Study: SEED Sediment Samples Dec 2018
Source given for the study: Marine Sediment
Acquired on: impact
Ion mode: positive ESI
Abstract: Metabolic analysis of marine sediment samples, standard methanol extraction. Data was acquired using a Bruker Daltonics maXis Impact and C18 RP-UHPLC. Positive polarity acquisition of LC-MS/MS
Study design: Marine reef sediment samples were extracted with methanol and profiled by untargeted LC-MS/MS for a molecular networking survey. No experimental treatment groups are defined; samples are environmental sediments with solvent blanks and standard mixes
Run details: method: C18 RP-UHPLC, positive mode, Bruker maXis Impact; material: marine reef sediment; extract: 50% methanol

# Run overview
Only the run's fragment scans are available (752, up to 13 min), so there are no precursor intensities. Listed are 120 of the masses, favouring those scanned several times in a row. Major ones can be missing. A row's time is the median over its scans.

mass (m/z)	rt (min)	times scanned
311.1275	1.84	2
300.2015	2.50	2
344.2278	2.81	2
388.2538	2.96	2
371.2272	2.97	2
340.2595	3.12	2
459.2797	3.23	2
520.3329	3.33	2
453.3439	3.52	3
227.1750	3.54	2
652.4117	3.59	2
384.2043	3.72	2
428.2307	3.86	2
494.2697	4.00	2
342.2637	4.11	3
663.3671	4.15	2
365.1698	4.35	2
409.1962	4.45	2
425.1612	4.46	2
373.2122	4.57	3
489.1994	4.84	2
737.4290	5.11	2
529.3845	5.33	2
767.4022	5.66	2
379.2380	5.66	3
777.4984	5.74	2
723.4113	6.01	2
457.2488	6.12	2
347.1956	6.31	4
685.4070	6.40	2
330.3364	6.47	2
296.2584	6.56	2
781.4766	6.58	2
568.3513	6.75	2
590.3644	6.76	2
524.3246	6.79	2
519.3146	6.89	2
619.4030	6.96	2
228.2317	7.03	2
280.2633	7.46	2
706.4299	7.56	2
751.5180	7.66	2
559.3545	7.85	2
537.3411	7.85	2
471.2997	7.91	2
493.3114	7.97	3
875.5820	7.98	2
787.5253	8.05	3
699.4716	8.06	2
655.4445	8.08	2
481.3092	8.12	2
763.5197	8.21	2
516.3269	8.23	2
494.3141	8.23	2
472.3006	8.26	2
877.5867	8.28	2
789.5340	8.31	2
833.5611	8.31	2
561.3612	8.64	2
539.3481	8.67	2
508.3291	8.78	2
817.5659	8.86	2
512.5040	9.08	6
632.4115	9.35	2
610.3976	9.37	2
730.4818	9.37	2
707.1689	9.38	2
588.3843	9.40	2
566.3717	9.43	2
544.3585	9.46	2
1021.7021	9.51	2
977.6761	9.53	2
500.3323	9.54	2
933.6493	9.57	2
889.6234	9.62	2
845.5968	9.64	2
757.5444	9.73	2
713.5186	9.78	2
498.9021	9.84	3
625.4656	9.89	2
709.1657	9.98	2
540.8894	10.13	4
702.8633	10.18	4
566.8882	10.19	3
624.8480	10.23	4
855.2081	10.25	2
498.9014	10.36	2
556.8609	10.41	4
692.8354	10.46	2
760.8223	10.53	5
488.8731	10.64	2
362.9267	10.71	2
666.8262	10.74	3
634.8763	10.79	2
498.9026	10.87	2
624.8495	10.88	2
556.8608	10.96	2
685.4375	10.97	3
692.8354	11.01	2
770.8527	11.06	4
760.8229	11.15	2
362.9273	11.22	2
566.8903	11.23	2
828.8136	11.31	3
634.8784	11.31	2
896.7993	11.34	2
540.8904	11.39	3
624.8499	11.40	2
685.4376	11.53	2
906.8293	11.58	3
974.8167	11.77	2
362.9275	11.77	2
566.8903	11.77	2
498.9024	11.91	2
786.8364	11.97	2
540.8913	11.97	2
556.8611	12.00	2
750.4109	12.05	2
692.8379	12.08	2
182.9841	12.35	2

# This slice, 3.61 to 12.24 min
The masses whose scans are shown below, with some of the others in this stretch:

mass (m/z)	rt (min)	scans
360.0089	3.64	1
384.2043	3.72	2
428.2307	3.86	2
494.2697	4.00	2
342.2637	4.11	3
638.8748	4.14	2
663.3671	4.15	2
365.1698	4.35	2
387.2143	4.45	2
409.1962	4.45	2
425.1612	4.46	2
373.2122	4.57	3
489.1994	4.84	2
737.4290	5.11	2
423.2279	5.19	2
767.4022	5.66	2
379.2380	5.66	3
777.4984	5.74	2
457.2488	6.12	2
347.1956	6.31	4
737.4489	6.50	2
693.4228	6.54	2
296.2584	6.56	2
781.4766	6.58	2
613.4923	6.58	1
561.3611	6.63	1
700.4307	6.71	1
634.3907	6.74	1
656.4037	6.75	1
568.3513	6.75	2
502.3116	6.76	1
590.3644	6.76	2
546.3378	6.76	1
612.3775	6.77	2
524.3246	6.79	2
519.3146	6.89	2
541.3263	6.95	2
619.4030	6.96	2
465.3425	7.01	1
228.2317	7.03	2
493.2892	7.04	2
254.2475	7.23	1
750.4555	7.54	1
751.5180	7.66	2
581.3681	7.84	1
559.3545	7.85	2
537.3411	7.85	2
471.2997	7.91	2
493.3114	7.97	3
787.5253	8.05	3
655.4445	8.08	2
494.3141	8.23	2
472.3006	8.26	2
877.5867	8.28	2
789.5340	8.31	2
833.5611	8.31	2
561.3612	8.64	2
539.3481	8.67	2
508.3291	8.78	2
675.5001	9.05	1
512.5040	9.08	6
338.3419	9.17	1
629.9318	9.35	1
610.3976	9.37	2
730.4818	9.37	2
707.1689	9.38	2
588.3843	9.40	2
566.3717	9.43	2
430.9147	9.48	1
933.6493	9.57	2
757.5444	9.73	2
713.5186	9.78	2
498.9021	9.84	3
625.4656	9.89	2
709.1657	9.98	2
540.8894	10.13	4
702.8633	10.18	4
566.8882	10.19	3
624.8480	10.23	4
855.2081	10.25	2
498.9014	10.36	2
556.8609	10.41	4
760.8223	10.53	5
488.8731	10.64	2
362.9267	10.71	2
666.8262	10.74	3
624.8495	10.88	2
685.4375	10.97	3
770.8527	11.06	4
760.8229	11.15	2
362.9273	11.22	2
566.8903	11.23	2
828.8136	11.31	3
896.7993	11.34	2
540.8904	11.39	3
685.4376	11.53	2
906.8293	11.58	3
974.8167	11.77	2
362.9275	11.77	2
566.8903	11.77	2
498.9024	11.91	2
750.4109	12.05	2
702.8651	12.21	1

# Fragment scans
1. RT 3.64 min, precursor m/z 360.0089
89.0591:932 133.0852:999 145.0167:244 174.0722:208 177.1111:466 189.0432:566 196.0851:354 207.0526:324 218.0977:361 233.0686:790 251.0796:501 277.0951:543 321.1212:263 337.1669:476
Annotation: Fragments with one fitting formula: 133.0852 C6H13O3+, 89.0591 C4H9O2+. Possible markers: 133.0852 (polyethylene glycol unit), 89.0591 (polyethylene glycol unit). Formula: undetermined. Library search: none.

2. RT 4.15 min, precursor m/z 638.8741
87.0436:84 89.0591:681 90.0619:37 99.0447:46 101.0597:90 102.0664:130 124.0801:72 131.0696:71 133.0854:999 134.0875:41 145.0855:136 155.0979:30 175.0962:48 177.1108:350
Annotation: Fragments with one fitting formula: 145.0855 C7H13O3+, 133.0854 C6H13O3+, 131.0696 C6H11O3+, 101.0597 C5H9O2+, 89.0591 C4H9O2+, 87.0436 C4H7O2+. Possible markers: 133.0854 (polyethylene glycol unit), 89.0591 (polyethylene glycol unit). Formula: undetermined. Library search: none.

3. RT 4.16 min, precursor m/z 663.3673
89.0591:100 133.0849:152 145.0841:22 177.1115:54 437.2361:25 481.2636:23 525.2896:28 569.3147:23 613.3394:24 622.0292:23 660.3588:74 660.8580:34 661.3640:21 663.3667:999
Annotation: Fragments with one fitting formula: 133.0849 C6H13O3+, 89.0591 C4H9O2+. Possible markers: 133.0849 (polyethylene glycol unit), 89.0591 (polyethylene glycol unit). Formula: undetermined. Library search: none.

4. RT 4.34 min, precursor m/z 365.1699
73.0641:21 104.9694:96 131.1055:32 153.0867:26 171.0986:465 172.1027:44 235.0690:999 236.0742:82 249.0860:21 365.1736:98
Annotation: Ion C14H31NaO7P+, likely [M+Na]+ of C14H31O7P; structure open. Confidence 0.76. Likely class: Organooxygen compounds.
Annotated peaks:
  171.0986 C7H16NaO3+
  235.0690 C7H17NaO5P+

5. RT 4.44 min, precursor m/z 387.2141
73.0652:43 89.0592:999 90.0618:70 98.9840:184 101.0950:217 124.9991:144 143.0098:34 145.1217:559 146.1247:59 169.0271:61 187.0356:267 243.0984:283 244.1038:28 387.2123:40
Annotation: Likely bis[2-(2-butoxyethoxy)ethyl] hydrogen phosphate, CCCCOCCOCCOP(=O)(O)OCCOCCOCCCC (C16H35O8P, [M+H]+). Confidence 0.70. Likely class: Organic phosphoric acids and derivatives.
Annotated peaks:
  73.0652 C4H9O+ (piece *OCCCC)
  89.0592 C4H9O2+
  98.9840 H4O4P+
  101.0950 C6H13O+ (piece *CCOCCCC)
  124.9991 C2H6O4P+
  145.1217 C8H17O2+ (piece *CCOCCOCCCC)
  187.0356 C4H12O6P+
  243.0984 C8H20O6P+ (piece *OP(=O)(O)OCCOCCOCCCC)
  387.2123 C16H36O8P+ (precursor)
Chance of each structure for C16H35O8P [M+H]+:
  bis[2-(2-butoxyethoxy)ethyl] hydrogen phosphate, CCCCOCCOCCOP(=O)(O)OCCOCCOCCCC (0.70)
  none of these (0.30)

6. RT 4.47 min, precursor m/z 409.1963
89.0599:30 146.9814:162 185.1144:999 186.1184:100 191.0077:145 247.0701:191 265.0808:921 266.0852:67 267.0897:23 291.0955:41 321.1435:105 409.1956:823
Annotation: Appears at about the same time as scan 5, and together they fit one molecule, C16H35O8P, as [M+H]+ there and [M+Na]+ here. [M+Na]+ of C16H35O8P; best candidate, uncertain: bis[2-(2-butoxyethoxy)ethyl] hydrogen phosphate, CCCCOCCOCCOP(=O)(O)OCCOCCOCCCC. Confidence 0.69. Likely class: Organic phosphoric acids and derivatives.
Annotated peaks:
  146.9814 C2H5NaO4P+
  185.1144 C8H18NaO3+
  191.0077 C4H9NaO5P+
  247.0701 C8H17NaO5P+
  265.0808 C8H19NaO6P+
  291.0955 C10H21NaO6P+
  321.1435 C14H26O6P+
  409.1956 C16H35NaO8P+ (precursor)
Chance of each structure for C16H35O8P [M+Na]+:
  bis[2-(2-butoxyethoxy)ethyl] hydrogen phosphate, CCCCOCCOCCOP(=O)(O)OCCOCCOCCCC (0.69)
  none of these (0.31)

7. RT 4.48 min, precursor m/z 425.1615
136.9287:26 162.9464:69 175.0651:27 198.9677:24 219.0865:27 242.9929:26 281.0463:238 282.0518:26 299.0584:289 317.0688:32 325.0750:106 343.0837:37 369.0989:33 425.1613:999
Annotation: Reads as metal adduct ion. Confidence 0.51.

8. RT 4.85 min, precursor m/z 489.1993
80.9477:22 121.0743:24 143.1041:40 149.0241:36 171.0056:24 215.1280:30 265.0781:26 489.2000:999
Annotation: Composition C26H30N2NaO6+; not identified further. Another ion of the same compound would help confirm this.

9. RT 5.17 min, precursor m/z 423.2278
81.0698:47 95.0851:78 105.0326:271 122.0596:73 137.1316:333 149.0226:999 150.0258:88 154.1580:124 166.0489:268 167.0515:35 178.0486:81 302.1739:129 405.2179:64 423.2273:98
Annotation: Ion C25H31N2O4+, likely [M+H]+ of C25H30N2O4; structure open. Confidence 0.90. Likely class: Benzene and substituted derivatives.
Annotated peaks:
  81.0698 C6H9+
  95.0851 C7H11+
  105.0326 C7H5O+
  122.0596 C7H8NO+
  137.1316 C10H17+
  149.0226 C8H5O3+
  154.1580 C10H20N+
  166.0489 C8H8NO3+
  178.0486 C9H8NO3+
  302.1739 C18H24NO3+
  423.2273 C25H31N2O4+ (precursor)

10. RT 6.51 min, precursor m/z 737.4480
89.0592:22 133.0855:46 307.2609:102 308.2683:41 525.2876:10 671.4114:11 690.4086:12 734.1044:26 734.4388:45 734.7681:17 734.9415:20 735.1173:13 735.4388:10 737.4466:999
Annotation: Best ion formula, uncertain: C40H65O12+. This scan alone may not settle the call. Confidence 0.75.
Annotated peaks:
  89.0592 C4H9O2+
  133.0855 C6H13O3+
  307.2609 C20H35O2+
  525.2876 C24H45O12+
  671.4114 C39H59O9+
  737.4466 C40H65O12+ (precursor)

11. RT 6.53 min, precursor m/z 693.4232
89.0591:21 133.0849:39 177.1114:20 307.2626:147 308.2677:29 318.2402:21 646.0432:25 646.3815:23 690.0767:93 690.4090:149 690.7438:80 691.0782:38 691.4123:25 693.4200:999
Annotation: Fragments with one fitting formula: 133.0849 C6H13O3+, 89.0591 C4H9O2+. Possible markers: 133.0849 (polyethylene glycol unit). Formula: undetermined. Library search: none.

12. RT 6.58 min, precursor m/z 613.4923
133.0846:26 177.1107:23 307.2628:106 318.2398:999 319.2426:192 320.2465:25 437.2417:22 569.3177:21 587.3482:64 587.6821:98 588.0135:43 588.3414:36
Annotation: Tentatively the lipid FA 18:2;O amide (C18H33NO2, [2M+Na]+). Another ion of the same compound would help confirm this. Confidence 0.50.
Annotated peaks:
  307.2628 C20H35O2+
  318.2398 C18H33NNaO2+

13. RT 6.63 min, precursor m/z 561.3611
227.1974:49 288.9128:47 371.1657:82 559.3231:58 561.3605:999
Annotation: [M+H]+ of C25H48N6O8; a weak lead is deferoxamine, CC(=O)N(O)CCCCCNC(=O)CCC(=O)N(O)CCCCCNC(=O)CCC(=O)N(O)CCCCCN or something close to it. Confidence 0.52.
Annotated peaks:
  227.1974 C10H23N6+
  371.1657 C16H25N3O7+•
  561.3605 C25H49N6O8+ (precursor)
Chance of each structure for C25H48N6O8 [M+H]+:
  deferoxamine, CC(=O)N(O)CCCCCNC(=O)CCC(=O)N(O)CCCCCNC(=O)CCC(=O)N(O)CCCCCN (0.49)
  none of these (0.51)

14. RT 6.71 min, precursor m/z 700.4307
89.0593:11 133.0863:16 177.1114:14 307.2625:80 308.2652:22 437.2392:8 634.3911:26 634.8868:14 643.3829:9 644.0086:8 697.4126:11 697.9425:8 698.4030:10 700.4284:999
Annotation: Fragments with one fitting formula: 89.0593 C4H9O2+. Formula: undetermined. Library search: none.

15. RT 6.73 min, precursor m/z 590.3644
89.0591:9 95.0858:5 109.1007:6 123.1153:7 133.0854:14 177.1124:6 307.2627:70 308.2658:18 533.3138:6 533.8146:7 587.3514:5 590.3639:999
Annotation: Fragments with one fitting formula: 133.0854 C6H13O3+, 109.1007 C8H13+, 89.0591 C4H9O2+. Possible markers: 133.0854 (polyethylene glycol unit). Formula: undetermined. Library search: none.

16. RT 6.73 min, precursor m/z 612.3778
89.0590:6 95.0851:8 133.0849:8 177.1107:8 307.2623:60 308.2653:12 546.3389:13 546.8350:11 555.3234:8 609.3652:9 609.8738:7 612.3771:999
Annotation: Fragments with one fitting formula: 133.0849 C6H13O3+, 95.0851 C7H11+, 89.0590 C4H9O2+. Formula: undetermined. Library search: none.

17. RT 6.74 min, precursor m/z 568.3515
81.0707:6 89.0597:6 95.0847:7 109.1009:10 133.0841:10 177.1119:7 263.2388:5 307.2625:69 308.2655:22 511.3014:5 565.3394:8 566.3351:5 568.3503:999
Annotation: Fragments with one fitting formula: 109.1009 C8H13+, 95.0847 C7H11+, 89.0597 C4H9O2+. Formula: undetermined. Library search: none.

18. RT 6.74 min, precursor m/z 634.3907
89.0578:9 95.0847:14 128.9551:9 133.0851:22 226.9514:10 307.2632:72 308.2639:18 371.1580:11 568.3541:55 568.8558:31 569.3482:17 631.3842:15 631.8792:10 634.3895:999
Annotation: Fragments with one fitting formula: 133.0851 C6H13O3+, 95.0847 C7H11+. Possible markers: 133.0851 (polyethylene glycol unit). Formula: undetermined. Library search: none.

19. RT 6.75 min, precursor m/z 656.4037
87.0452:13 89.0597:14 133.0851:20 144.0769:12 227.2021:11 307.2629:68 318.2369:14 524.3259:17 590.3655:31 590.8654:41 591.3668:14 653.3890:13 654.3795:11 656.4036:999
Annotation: Fragments with one fitting formula: 133.0851 C6H13O3+, 89.0597 C4H9O2+. Possible markers: 133.0851 (polyethylene glycol unit), 89.0597 (polyethylene glycol unit). Formula: undetermined. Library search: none.

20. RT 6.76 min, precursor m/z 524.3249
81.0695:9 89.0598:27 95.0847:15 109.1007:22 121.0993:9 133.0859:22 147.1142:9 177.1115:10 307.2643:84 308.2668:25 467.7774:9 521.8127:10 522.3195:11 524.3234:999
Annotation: Fragments with one fitting formula: 133.0859 C6H13O3+, 109.1007 C8H13+, 95.0847 C7H11+, 89.0598 C4H9O2+, 81.0695 C6H9+. Possible markers: 133.0859 (polyethylene glycol unit), 89.0598 (polyethylene glycol unit). Formula: undetermined. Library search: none.

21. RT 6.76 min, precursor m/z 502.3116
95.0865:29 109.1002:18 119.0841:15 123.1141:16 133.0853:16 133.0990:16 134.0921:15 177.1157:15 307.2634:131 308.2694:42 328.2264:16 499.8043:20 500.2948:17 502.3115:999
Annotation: Fragments with one fitting formula: 133.0853 C6H13O3+, 109.1002 C8H13+. Formula: undetermined. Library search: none.

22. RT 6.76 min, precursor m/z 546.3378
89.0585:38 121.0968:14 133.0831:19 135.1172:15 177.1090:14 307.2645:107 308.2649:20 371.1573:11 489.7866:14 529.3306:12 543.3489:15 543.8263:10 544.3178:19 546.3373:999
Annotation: Fragments with one fitting formula: 121.0968 C4H13N2O2+. Formula: undetermined. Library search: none.

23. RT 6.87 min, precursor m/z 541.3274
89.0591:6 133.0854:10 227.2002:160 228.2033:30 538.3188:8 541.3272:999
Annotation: Fragments with one fitting formula: 133.0854 C6H13O3+. Formula candidates: C31H45N2O6+, score 0.36. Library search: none.

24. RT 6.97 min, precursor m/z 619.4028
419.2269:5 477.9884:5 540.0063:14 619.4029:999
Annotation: Best ion formula, uncertain: C30H60NaO11+. This scan alone may not settle the call.

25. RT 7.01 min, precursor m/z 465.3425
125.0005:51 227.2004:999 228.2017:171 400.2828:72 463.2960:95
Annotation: Ion C24H49O8+, likely [M+H]+ of C24H48O8; structure open. Confidence 0.75. Likely class: Fatty Acyls.
Annotated peaks:
  227.2004 C14H27O2+
Chance of each structure for C24H48O8 [M+H]+:
  CCCCCCCCCCCC(=O)OCCOCCOCCOCCOCCOCCO (0.47)
  none of these (0.53)

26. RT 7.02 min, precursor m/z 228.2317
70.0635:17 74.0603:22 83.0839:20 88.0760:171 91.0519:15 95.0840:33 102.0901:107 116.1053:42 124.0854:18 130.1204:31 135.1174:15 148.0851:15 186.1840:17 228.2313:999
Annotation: Likely Tetradecanamide, CCCCCCCCCCCCCC(N)=O or a close isomer (C14H29NO, [M+H]+). This scan alone may not settle the call. Confidence 0.87.
Annotated peaks:
  74.0603 C3H8NO+
  88.0760 C4H10NO+
  102.0901 C5H12NO+
  186.1840 C11H24NO+
  228.2313 C14H30NO+ (precursor)

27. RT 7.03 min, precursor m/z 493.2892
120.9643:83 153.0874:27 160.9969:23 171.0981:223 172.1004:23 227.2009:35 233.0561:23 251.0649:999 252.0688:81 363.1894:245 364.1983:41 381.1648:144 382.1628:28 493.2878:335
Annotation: Ion C22H47NaO8P+, likely [M+Na]+ of C22H47O8P; structure open. Confidence 0.82.
Annotated peaks:
  171.0981 C7H16NaO3+
  251.0649 C7H17NaO6P+
  363.1894 C15H33NaO6P+
  493.2878 C22H47NaO8P+ (precursor)

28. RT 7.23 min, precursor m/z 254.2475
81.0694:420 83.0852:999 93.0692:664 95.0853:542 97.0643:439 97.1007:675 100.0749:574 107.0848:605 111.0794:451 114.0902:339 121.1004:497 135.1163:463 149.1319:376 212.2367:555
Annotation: Ion C16H32NO+, likely [M+H]+ of C16H31NO; structure open. Confidence 0.73. Likely class: Fatty Acyls.
Annotated peaks:
  81.0694 C6H9+
  83.0852 C6H11+
  93.0692 C7H9+
  95.0853 C7H11+
  97.0643 C6H9O+
  97.1007 C7H13+
  100.0749 C5H10NO+
  107.0848 C8H11+
  111.0794 C7H11O+
  114.0902 C6H12NO+
  121.1004 C9H13+
  135.1163 C10H15+
  212.2367 C14H30N+

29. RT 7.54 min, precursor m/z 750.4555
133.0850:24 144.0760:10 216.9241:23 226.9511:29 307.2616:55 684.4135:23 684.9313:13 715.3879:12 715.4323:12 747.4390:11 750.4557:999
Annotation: Fragments with one fitting formula: 144.0760 C5H10N3O2+, 133.0850 C6H13O3+. Possible markers: 133.0850 (polyethylene glycol unit). Formula: undetermined. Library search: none.

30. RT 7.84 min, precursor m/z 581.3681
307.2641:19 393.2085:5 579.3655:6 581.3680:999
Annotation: Best ion formula, uncertain: C32H53O9+.

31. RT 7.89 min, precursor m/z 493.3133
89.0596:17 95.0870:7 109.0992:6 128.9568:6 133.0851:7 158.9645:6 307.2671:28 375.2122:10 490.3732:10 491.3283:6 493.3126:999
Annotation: Fragments with one fitting formula: 133.0851 C6H13O3+, 89.0596 C4H9O2+. Possible markers: 133.0851 (polyethylene glycol unit), 89.0596 (polyethylene glycol unit). Formula: undetermined. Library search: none.

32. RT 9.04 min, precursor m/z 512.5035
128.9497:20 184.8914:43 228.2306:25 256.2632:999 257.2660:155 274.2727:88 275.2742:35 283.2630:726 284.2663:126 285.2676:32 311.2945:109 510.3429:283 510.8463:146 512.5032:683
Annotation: Composition C32H66NO3+; not identified further. This scan alone may not settle the call.

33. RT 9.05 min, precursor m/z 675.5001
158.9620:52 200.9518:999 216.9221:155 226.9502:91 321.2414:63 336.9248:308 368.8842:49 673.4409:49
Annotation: Reads as inorganic or metal-containing ion. Confidence 0.80.

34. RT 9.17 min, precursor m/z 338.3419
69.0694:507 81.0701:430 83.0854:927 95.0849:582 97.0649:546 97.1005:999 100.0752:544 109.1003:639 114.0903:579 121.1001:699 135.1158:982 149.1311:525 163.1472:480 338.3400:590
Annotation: Ion C22H44NO+, likely [M+H]+ of C22H43NO; structure open. Confidence 0.96. Likely class: Fatty Acyls.
Annotated peaks:
  69.0694 C5H9+
  81.0701 C6H9+
  83.0854 C6H11+
  95.0849 C7H11+
  97.0649 C6H9O+
  97.1005 C7H13+
  100.0752 C5H10NO+
  109.1003 C8H13+
  114.0903 C6H12NO+
  121.1001 C9H13+
  135.1158 C10H15+
  149.1311 C11H17+
  163.1472 C12H19+
  338.3400 C22H44NO+ (precursor)

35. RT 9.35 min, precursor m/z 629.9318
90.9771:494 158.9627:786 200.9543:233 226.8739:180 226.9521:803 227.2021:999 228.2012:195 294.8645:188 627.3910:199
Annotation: Reads as inorganic or metal-containing ion. Confidence 0.65.

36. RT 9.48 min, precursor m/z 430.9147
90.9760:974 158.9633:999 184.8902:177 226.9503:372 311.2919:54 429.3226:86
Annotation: Reads as salt cluster ion. Confidence 0.84.

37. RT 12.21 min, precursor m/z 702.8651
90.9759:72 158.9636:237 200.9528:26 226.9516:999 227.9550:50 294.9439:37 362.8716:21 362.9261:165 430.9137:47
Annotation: Formula candidates: C14H15BrCl2N2NaO20+, score 0.71. If right, neutral C14H15BrCl2N2O20, [M+Na]+. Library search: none.

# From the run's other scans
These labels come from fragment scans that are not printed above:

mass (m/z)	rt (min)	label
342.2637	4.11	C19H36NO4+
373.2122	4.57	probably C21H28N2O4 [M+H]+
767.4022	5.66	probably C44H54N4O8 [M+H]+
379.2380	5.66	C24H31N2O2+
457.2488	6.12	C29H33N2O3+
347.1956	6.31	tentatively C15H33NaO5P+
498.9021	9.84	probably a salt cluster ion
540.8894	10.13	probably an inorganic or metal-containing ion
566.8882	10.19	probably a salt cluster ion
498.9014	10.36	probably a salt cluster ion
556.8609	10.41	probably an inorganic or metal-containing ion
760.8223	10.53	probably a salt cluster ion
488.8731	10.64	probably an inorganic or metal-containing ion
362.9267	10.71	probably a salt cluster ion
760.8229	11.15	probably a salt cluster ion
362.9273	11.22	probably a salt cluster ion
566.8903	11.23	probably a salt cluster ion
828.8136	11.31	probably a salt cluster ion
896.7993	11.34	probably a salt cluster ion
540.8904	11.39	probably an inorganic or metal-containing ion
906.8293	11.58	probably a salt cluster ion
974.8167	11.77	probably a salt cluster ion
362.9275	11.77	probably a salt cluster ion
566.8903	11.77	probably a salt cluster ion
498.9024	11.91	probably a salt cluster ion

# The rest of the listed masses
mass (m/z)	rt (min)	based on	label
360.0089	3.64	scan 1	not assigned
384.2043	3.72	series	likely an ethoxylated polymer, in a series with steps of C2H4O
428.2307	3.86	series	likely an ethoxylated polymer, in a series with steps of C2H4O
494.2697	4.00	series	likely an ethoxylated polymer, in a series with steps of C2H4O
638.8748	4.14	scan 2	not assigned
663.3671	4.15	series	likely an ethoxylated polymer, in a series with steps of C2H4O
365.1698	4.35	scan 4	probably C14H31O7P [M+Na]+
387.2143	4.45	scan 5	likely bis[2-(2-butoxyethoxy)ethyl] hydrogen phosphate, C16H35O8P [M+H]+, usually a lab contaminant
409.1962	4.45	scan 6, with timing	probably [M+Na]+ of the molecule that gives 387.2143 (C16H35O8P), usually a lab contaminant
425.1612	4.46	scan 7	probably a metal adduct ion
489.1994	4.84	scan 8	probably C26H30N2NaO6+
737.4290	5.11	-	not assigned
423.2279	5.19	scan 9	probably C25H30N2O4 [M+H]+
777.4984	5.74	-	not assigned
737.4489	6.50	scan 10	tentatively C40H65O12+, in a PEG-type series, so probably a contaminant
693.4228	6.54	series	likely an ethoxylated polymer, in a series with steps of C2H4O
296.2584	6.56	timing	probably [M+H]+ of the molecule that gives 613.4923 (tentatively FA 18:2;O amide)
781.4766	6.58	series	likely an ethoxylated polymer, in a series with steps of C2H4O
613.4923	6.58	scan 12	tentatively FA 18:2;O amide, C18H33NO2 [2M+Na]+
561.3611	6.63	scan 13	tentatively deferoxamine or an isomer, C25H48N6O8 [M+H]+
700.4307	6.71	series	likely an ethoxylated polymer, in a series with steps of C2H4O
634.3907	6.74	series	likely an ethoxylated polymer, in a series with steps of C2H4O
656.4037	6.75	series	likely an ethoxylated polymer, in a series with steps of C2H4O
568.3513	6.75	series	likely an ethoxylated polymer, in a series with steps of C2H4O
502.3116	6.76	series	likely an ethoxylated polymer, in a series with steps of C2H4O
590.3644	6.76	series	likely an ethoxylated polymer, in a series with steps of C2H4O
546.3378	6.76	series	likely an ethoxylated polymer, in a series with steps of C2H4O
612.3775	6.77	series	likely an ethoxylated polymer, in a series with steps of C2H4O
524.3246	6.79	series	likely an ethoxylated polymer, in a series with steps of C2H4O
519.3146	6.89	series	likely an ethoxylated polymer, in a series with steps of C2H4O
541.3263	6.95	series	likely an ethoxylated polymer, in a series with steps of C2H4O
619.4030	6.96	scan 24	tentatively C30H60NaO11+, in a PEG-type series, so probably a contaminant
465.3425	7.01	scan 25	probably C24H48O8 [M+H]+
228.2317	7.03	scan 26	likely Tetradecanamide or an isomer, C14H29NO [M+H]+, usually a lab contaminant
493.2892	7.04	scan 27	probably C22H47O8P [M+Na]+
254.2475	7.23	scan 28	probably C16H31NO [M+H]+
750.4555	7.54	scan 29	not assigned
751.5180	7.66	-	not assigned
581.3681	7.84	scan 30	tentatively C32H53O9+, in a PEG-type series, so probably a contaminant
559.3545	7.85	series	likely an ethoxylated polymer, in a series with steps of C2H4O
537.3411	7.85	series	likely an ethoxylated polymer, in a series with steps of C2H4O
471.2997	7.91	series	likely an ethoxylated polymer, in a series with steps of C2H4O
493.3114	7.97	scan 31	not assigned
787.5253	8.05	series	likely an ethoxylated polymer, in a series with steps of C2H4O
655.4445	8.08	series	likely an ethoxylated polymer, in a series with steps of C2H4O
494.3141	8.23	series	likely an ethoxylated polymer, in a series with steps of C2H4O
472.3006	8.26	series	likely an ethoxylated polymer, in a series with steps of C2H4O
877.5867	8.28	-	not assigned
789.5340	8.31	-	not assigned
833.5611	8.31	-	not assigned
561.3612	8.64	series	likely an ethoxylated polymer, in a series with steps of C2H4O
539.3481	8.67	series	likely an ethoxylated polymer, in a series with steps of C2H4O
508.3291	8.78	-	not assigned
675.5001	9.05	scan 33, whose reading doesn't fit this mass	not assigned
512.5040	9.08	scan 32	probably C32H66NO3+
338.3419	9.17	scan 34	probably C22H43NO [M+H]+
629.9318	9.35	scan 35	probably an inorganic or metal-containing ion
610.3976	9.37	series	likely an ethoxylated polymer, in a series with steps of C2H4O
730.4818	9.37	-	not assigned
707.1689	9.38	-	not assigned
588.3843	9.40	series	likely an ethoxylated polymer, in a series with steps of C2H4O
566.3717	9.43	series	likely an ethoxylated polymer, in a series with steps of C2H4O
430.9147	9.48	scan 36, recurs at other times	probably a salt cluster ion (perhaps background, or a peak's tail)
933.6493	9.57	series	likely an ethoxylated polymer, in a series with steps of C2H4O
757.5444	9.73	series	likely an ethoxylated polymer, in a series with steps of C2H4O
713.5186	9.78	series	likely an ethoxylated polymer, in a series with steps of C2H4O
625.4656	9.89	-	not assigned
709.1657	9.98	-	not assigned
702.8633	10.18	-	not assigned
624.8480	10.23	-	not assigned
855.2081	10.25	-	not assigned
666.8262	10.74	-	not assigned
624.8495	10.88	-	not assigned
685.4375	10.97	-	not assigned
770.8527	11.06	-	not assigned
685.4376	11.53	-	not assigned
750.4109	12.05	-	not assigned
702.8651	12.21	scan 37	not assigned

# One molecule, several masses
- At 4.45 min, 2 masses probably come from one molecule, likely bis[2-(2-butoxyethoxy)ethyl] hydrogen phosphate (C16H35O8P), usually a lab contaminant: 387.2143 [M+H]+ and 409.1962 [M+Na]+.
- At 6.58 min, 2 masses probably come from one molecule, tentatively FA 18:2;O amide (C18H33NO2): 613.4923 [2M+Na]+ and 296.2584 [M+H]+.